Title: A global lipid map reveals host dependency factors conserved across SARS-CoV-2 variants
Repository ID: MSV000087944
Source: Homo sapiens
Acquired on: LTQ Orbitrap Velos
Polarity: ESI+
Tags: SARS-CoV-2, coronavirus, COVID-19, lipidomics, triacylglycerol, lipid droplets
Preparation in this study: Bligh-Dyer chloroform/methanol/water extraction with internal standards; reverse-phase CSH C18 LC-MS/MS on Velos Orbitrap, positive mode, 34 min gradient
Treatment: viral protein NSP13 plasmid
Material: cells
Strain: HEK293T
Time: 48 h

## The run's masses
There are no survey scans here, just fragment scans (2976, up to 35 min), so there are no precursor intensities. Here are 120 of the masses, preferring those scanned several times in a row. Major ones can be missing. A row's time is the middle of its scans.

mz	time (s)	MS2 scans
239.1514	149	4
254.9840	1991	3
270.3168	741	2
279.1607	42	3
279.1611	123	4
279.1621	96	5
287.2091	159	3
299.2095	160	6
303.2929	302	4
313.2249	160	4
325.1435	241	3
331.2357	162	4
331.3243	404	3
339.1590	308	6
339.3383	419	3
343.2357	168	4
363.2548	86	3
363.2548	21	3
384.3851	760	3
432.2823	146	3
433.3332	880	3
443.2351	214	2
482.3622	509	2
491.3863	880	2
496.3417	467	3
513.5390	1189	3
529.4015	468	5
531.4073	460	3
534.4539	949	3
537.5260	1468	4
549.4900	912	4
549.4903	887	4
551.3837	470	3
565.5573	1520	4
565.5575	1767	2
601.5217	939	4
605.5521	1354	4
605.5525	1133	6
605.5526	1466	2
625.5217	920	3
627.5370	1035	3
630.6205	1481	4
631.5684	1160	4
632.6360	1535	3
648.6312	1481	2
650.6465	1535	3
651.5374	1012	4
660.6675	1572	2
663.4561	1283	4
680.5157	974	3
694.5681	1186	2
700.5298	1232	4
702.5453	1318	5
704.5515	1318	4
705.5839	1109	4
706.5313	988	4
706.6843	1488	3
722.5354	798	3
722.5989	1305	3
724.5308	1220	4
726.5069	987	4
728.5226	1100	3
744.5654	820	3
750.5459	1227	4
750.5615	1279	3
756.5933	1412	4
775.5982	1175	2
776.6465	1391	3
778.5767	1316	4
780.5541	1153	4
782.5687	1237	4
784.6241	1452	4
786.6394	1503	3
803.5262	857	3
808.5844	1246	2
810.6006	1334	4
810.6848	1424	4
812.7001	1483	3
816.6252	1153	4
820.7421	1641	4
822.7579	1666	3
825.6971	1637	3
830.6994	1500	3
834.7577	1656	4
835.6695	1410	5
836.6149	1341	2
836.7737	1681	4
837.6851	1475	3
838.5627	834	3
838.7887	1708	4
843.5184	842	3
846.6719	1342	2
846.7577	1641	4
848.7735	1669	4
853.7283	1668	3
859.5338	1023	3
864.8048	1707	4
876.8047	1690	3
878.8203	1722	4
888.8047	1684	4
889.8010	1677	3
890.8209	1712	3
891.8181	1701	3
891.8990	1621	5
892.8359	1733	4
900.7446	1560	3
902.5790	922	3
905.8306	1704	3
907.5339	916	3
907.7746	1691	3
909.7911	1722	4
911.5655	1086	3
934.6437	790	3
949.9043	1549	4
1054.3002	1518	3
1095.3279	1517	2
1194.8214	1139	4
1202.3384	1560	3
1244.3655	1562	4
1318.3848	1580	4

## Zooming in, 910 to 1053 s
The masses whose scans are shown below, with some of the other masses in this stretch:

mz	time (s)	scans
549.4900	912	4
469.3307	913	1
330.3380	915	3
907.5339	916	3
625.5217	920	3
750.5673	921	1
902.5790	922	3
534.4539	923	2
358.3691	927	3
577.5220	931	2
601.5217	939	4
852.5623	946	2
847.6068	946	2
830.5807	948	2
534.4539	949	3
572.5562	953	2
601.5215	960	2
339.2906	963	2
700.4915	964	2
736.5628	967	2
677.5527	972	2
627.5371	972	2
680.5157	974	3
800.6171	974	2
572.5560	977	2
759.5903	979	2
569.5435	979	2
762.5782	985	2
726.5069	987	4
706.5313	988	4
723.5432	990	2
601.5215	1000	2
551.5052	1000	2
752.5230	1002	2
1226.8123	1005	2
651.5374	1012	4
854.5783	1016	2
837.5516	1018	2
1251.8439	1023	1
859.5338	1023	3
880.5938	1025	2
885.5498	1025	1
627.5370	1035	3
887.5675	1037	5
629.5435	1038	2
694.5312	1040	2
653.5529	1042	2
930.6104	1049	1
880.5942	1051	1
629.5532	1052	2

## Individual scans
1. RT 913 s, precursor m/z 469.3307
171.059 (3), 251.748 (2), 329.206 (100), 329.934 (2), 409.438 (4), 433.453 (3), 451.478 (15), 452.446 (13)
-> Tentative composition C28H46NaO4+. A better scan would help confirm this.

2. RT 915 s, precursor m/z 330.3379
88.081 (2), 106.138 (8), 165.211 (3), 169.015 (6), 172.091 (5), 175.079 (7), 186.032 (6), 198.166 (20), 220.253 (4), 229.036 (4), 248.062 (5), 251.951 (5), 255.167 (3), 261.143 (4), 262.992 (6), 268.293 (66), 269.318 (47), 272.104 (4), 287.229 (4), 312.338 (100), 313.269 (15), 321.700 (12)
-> Tentative composition C20H44NO2+. Much of the strong signal is not assigned to this ion.

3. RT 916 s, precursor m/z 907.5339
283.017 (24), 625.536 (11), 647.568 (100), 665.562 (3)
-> Tentative composition C47H81NaO13P+.

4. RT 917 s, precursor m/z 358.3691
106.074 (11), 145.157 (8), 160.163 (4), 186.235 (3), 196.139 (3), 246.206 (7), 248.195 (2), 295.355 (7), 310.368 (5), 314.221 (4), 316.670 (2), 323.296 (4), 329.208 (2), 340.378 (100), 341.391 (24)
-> Tentative composition C22H48NO2+. Much of the strong signal is not assigned to this ion.

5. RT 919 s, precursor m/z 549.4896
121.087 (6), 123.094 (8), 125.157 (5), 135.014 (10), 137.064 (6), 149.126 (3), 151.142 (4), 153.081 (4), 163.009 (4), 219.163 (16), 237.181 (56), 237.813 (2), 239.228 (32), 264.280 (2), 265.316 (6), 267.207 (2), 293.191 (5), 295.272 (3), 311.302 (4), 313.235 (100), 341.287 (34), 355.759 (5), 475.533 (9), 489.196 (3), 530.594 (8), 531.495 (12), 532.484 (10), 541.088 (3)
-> The ion is C35H65O4+. A better scan would help confirm this. Much of the strong signal is not assigned to this ion.

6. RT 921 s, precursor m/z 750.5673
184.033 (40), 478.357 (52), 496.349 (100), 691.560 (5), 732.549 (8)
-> Tentative composition C40H81NO9P+. A better scan would help confirm this.

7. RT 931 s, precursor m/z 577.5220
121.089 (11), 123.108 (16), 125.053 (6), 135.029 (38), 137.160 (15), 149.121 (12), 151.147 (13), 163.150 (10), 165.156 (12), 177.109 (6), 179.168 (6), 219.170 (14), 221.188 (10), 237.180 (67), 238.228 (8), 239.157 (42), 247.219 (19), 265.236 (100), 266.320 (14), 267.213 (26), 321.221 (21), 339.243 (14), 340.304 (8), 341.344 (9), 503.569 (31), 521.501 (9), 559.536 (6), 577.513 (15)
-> The ion is C37H69O4+. A better scan would help confirm this. Much of the strong signal is not assigned to this ion.

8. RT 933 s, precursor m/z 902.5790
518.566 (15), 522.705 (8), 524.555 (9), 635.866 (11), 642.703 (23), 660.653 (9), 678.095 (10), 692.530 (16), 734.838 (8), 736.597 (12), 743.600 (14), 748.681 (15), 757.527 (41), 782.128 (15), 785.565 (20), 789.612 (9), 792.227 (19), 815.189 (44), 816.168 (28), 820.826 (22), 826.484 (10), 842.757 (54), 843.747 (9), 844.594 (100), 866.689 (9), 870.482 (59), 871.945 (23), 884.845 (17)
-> Tentative composition C47H85NO13P+. Much of the strong signal is not assigned to this ion.

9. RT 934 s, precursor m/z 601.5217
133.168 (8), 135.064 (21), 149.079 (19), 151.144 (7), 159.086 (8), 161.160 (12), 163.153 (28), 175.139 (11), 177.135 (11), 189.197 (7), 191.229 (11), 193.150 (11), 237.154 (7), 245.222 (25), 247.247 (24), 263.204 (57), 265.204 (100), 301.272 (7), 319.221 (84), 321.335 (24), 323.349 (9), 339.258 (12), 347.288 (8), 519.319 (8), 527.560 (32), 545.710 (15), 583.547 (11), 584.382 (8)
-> Tentative composition C39H69O4+. Much of the strong signal is not assigned to this ion.

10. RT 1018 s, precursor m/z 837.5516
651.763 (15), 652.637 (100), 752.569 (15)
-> Tentative composition C46H79NO10P+. What was isolated is the M+1 isotope of that ion.

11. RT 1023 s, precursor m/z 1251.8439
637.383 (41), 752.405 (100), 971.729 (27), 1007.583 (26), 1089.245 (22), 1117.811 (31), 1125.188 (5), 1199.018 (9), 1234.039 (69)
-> Tentative composition C63H112N12NaO12+. This ion alone may not settle the call.
Peaks:
1007.583 C50H80N8NaO12+
752.405 C30H55N11NaO10+

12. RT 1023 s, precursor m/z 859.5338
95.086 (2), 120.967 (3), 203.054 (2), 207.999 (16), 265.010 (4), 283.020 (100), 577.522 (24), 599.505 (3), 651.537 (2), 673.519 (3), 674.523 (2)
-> Lipid PI 34:1 (C43H81O13P, [M+Na]+); chains and positions are not fixed.
Peaks:
577.522 C37H69O4+
283.020 C6H13NaO9P+

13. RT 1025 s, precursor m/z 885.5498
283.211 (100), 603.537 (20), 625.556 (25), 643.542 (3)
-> Tentative composition C45H83NaO13P+. Much of the strong signal is not assigned to this ion.

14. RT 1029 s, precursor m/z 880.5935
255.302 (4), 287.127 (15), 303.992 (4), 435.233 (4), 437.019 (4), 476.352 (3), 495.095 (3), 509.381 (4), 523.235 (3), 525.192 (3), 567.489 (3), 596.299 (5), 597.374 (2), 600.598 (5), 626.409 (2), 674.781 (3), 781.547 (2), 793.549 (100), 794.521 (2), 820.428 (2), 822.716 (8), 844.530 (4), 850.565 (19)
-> Tentative composition C45H87NO13P+.

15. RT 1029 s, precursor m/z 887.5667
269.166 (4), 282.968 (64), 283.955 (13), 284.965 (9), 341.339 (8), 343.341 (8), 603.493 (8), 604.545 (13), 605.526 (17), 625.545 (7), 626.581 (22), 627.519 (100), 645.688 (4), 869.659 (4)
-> Probably PI 38:4, C47H83O13P, as [M+H]+. A better scan would help confirm this.
Peaks:
627.519 C44H67O2+
625.545 C38H73O6+
604.545 C39H72O4+•
603.493 C38H68O3P+
284.965 C6H6O11P+

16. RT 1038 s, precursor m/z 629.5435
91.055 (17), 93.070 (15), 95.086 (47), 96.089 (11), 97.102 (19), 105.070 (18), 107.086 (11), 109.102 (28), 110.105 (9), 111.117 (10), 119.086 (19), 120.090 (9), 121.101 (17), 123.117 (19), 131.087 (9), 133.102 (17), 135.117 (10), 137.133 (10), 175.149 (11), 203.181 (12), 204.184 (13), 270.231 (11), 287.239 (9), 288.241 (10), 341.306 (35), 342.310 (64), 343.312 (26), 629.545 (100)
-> Fragments with one fitting formula: 137.133 C10H17+, 135.117 C10H15+, 133.102 C10H13+, 123.117 C9H15+, 121.101 C9H13+, 119.086 C9H11+, 111.117 C8H15+, 109.102 C8H13+, 107.086 C8H11+, 105.070 C8H9+, 97.102 C7H13+, 95.086 C7H11+, 93.070 C7H9+, 91.055 C7H7+.

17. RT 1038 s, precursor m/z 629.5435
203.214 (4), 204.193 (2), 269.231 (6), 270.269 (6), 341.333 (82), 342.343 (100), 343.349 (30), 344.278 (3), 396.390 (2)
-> Tentative composition C41H71O4+. What was isolated is the M+2 isotope of that ion.

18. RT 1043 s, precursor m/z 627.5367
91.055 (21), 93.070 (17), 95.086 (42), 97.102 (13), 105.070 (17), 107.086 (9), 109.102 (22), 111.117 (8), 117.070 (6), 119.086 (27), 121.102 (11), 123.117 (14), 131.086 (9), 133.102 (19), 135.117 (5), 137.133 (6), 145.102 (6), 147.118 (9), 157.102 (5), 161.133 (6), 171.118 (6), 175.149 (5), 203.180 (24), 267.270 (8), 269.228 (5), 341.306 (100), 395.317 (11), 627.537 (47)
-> Tentative composition C41H71O4+.
Peaks:
627.537 C41H71O4+ precursor
395.317 C24H43O4+
341.306 C21H41O3+
269.228 C20H29+
267.270 C18H35O+
203.180 C15H23+
175.149 C13H19+
171.118 C13H15+
161.133 C12H17+
157.102 C12H13+
147.118 C11H15+
145.102 C11H13+
137.133 C10H17+
135.117 C10H15+
133.102 C10H13+
131.086 C10H11+
123.117 C9H15+
121.102 C9H13+
119.086 C9H11+
117.070 C9H9+
111.117 C8H15+
109.102 C8H13+
107.086 C8H11+
105.070 C8H9+
97.102 C7H13+
95.086 C7H11+
93.070 C7H9+
91.055 C7H7+

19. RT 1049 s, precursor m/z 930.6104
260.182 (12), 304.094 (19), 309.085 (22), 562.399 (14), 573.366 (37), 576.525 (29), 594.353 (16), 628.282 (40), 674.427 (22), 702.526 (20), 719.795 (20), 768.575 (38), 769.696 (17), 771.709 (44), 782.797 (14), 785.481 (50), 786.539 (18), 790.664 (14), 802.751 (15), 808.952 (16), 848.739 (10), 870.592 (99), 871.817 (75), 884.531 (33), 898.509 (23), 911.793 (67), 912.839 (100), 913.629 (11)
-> Tentative composition C49H89NO13P+.

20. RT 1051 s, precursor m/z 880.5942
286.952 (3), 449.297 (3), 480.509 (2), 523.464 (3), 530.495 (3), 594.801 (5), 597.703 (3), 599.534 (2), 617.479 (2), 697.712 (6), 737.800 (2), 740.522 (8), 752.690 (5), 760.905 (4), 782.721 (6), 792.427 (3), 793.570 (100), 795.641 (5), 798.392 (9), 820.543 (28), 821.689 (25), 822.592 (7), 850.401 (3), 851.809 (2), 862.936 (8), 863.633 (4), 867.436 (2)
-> Tentative composition C45H87NO13P+.

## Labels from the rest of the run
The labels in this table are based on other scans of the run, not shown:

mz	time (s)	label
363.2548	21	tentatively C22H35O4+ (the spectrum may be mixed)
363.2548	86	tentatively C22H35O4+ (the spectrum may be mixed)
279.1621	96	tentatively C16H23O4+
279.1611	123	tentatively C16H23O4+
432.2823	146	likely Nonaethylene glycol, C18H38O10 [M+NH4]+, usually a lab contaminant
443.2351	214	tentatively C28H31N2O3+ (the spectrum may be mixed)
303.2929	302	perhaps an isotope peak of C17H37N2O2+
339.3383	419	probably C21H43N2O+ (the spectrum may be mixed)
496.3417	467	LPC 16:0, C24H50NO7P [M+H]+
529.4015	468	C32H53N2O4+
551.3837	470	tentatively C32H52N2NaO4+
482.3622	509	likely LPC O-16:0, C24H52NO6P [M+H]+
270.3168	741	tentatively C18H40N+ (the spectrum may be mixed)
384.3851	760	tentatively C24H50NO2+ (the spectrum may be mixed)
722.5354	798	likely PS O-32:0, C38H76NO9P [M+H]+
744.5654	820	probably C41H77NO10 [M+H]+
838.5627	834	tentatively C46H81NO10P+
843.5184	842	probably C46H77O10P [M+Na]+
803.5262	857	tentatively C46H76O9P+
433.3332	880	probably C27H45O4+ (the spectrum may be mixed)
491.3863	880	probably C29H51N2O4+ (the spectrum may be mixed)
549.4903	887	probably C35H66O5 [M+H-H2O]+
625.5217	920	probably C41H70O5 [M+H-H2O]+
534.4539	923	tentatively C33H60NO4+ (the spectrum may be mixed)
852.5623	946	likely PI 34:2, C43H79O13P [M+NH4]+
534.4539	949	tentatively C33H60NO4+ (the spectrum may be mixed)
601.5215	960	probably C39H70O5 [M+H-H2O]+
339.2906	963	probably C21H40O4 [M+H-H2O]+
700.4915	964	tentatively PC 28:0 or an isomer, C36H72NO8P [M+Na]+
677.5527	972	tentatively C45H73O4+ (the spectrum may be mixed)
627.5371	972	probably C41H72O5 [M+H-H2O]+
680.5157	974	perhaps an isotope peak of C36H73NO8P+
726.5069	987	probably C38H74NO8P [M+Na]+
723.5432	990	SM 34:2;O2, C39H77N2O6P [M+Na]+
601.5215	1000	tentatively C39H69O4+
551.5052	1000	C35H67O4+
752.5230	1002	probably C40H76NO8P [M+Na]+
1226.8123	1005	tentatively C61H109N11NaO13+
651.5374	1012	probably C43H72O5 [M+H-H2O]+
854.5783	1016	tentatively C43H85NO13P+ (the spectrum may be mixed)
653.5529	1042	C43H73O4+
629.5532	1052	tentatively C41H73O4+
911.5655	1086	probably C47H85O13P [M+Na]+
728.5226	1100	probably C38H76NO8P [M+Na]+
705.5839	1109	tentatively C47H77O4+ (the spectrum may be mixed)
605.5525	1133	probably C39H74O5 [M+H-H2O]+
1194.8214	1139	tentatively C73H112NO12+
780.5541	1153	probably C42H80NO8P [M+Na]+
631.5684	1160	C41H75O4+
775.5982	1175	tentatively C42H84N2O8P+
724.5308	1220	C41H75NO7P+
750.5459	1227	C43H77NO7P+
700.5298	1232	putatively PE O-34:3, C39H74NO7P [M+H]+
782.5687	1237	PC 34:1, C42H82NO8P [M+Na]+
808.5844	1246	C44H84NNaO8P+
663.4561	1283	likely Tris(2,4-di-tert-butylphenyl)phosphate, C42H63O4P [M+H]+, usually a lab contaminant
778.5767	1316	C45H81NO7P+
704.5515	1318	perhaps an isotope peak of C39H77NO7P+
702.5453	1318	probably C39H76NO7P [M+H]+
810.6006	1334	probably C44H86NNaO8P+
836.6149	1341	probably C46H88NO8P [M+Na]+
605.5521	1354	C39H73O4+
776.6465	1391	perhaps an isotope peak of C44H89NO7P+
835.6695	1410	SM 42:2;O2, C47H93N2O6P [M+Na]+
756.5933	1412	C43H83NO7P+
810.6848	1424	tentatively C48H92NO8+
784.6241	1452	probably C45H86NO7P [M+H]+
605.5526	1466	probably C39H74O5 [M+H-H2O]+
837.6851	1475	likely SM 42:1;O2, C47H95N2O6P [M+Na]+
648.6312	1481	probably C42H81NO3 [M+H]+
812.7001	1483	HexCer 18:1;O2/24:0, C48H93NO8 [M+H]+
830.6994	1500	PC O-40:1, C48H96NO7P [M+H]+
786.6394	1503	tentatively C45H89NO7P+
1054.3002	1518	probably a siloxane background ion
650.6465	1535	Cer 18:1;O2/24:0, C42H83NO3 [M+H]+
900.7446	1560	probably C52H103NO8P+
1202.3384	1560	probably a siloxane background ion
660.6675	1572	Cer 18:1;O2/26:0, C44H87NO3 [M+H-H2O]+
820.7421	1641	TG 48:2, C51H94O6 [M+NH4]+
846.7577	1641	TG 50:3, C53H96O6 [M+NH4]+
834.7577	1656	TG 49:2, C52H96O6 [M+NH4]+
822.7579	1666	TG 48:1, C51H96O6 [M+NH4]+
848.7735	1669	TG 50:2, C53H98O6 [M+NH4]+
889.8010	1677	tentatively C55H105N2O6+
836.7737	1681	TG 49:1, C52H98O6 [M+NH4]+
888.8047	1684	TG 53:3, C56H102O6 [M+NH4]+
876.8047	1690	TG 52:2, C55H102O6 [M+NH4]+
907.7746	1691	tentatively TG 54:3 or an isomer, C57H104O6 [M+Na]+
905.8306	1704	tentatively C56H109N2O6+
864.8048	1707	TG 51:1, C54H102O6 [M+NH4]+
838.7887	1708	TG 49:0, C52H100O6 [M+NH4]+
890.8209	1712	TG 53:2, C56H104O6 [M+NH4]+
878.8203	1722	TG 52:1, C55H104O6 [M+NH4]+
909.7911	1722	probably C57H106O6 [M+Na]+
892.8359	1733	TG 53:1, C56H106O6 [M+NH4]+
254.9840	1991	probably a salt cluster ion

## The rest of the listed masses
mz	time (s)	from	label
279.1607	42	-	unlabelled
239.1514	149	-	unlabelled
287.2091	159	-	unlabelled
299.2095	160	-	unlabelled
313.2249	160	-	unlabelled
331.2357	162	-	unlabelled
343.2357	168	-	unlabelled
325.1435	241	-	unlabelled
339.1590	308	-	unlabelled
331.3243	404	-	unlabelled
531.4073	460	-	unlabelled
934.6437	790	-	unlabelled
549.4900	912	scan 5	probably C35H65O4+ (the spectrum may be mixed)
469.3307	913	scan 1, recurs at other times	tentatively C28H46NaO4+ (perhaps background, or a peak's tail)
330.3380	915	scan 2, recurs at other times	tentatively C20H44NO2+ (the spectrum may be mixed) (perhaps background, or a peak's tail)
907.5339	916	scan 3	tentatively C47H81NaO13P+
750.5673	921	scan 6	tentatively C40H81NO9P+
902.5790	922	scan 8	tentatively C47H85NO13P+ (the spectrum may be mixed)
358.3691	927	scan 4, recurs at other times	tentatively C22H48NO2+ (the spectrum may be mixed) (perhaps background, or a peak's tail)
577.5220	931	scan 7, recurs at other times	probably C37H69O4+ (the spectrum may be mixed) (perhaps background, or a peak's tail)
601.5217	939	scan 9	tentatively C39H69O4+ (the spectrum may be mixed)
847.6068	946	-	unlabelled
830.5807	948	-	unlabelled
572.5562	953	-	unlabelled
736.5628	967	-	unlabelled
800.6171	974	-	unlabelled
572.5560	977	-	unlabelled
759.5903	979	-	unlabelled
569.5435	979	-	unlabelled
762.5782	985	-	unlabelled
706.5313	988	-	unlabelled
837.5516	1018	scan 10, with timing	probably [M+H]+ of the molecule that gives 859.5338 (PI 34:1)
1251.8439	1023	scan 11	tentatively C63H112N12NaO12+
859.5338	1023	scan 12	PI 34:1, C43H81O13P [M+Na]+
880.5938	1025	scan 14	tentatively C45H87NO13P+
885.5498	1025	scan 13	tentatively C45H83NaO13P+ (the spectrum may be mixed)
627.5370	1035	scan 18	tentatively C41H71O4+
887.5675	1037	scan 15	likely PI 38:4, C47H83O13P [M+H]+
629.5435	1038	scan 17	perhaps an isotope peak of C41H71O4+
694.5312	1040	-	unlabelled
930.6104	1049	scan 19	tentatively C49H89NO13P+
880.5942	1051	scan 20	tentatively C45H87NO13P+
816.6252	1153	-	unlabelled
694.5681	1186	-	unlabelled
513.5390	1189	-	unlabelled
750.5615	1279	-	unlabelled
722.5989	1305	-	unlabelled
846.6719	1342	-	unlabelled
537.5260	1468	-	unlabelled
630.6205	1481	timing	probably [M+H-H2O]+ of the molecule that gives 648.6312 (C42H81NO3)
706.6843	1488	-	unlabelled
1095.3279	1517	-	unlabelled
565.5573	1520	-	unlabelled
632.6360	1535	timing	probably [M+H-H2O]+ of the molecule that gives 650.6465 (Cer 18:1;O2/24:0)
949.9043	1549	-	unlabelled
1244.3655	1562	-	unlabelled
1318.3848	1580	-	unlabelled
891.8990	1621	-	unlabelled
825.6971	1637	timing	probably [M+Na]+ of the molecule that gives 820.7421 (TG 48:2)
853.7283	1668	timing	probably [M+Na]+ of the molecule that gives 848.7735 (TG 50:2)
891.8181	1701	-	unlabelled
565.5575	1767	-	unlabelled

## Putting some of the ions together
- At 1023 s, 2 masses probably come from one molecule, PI 34:1 (C43H81O13P): 859.5338 [M+Na]+ and 837.5516 [M+H]+.
- At 1481 s, 2 masses probably come from one molecule, C42H81NO3: 648.6312 [M+H]+ and 630.6205 [M+H-H2O]+.
- At 1535 s, 2 masses probably come from one molecule, Cer 18:1;O2/24:0 (C42H83NO3): 650.6465 [M+H]+ and 632.6360 [M+H-H2O]+.
- At 1641 s, 2 masses probably come from one molecule, TG 48:2 (C51H94O6): 820.7421 [M+NH4]+ and 825.6971 [M+Na]+.
- At 1669 s, 2 masses probably come from one molecule, TG 50:2 (C53H98O6): 848.7735 [M+NH4]+ and 853.7283 [M+Na]+.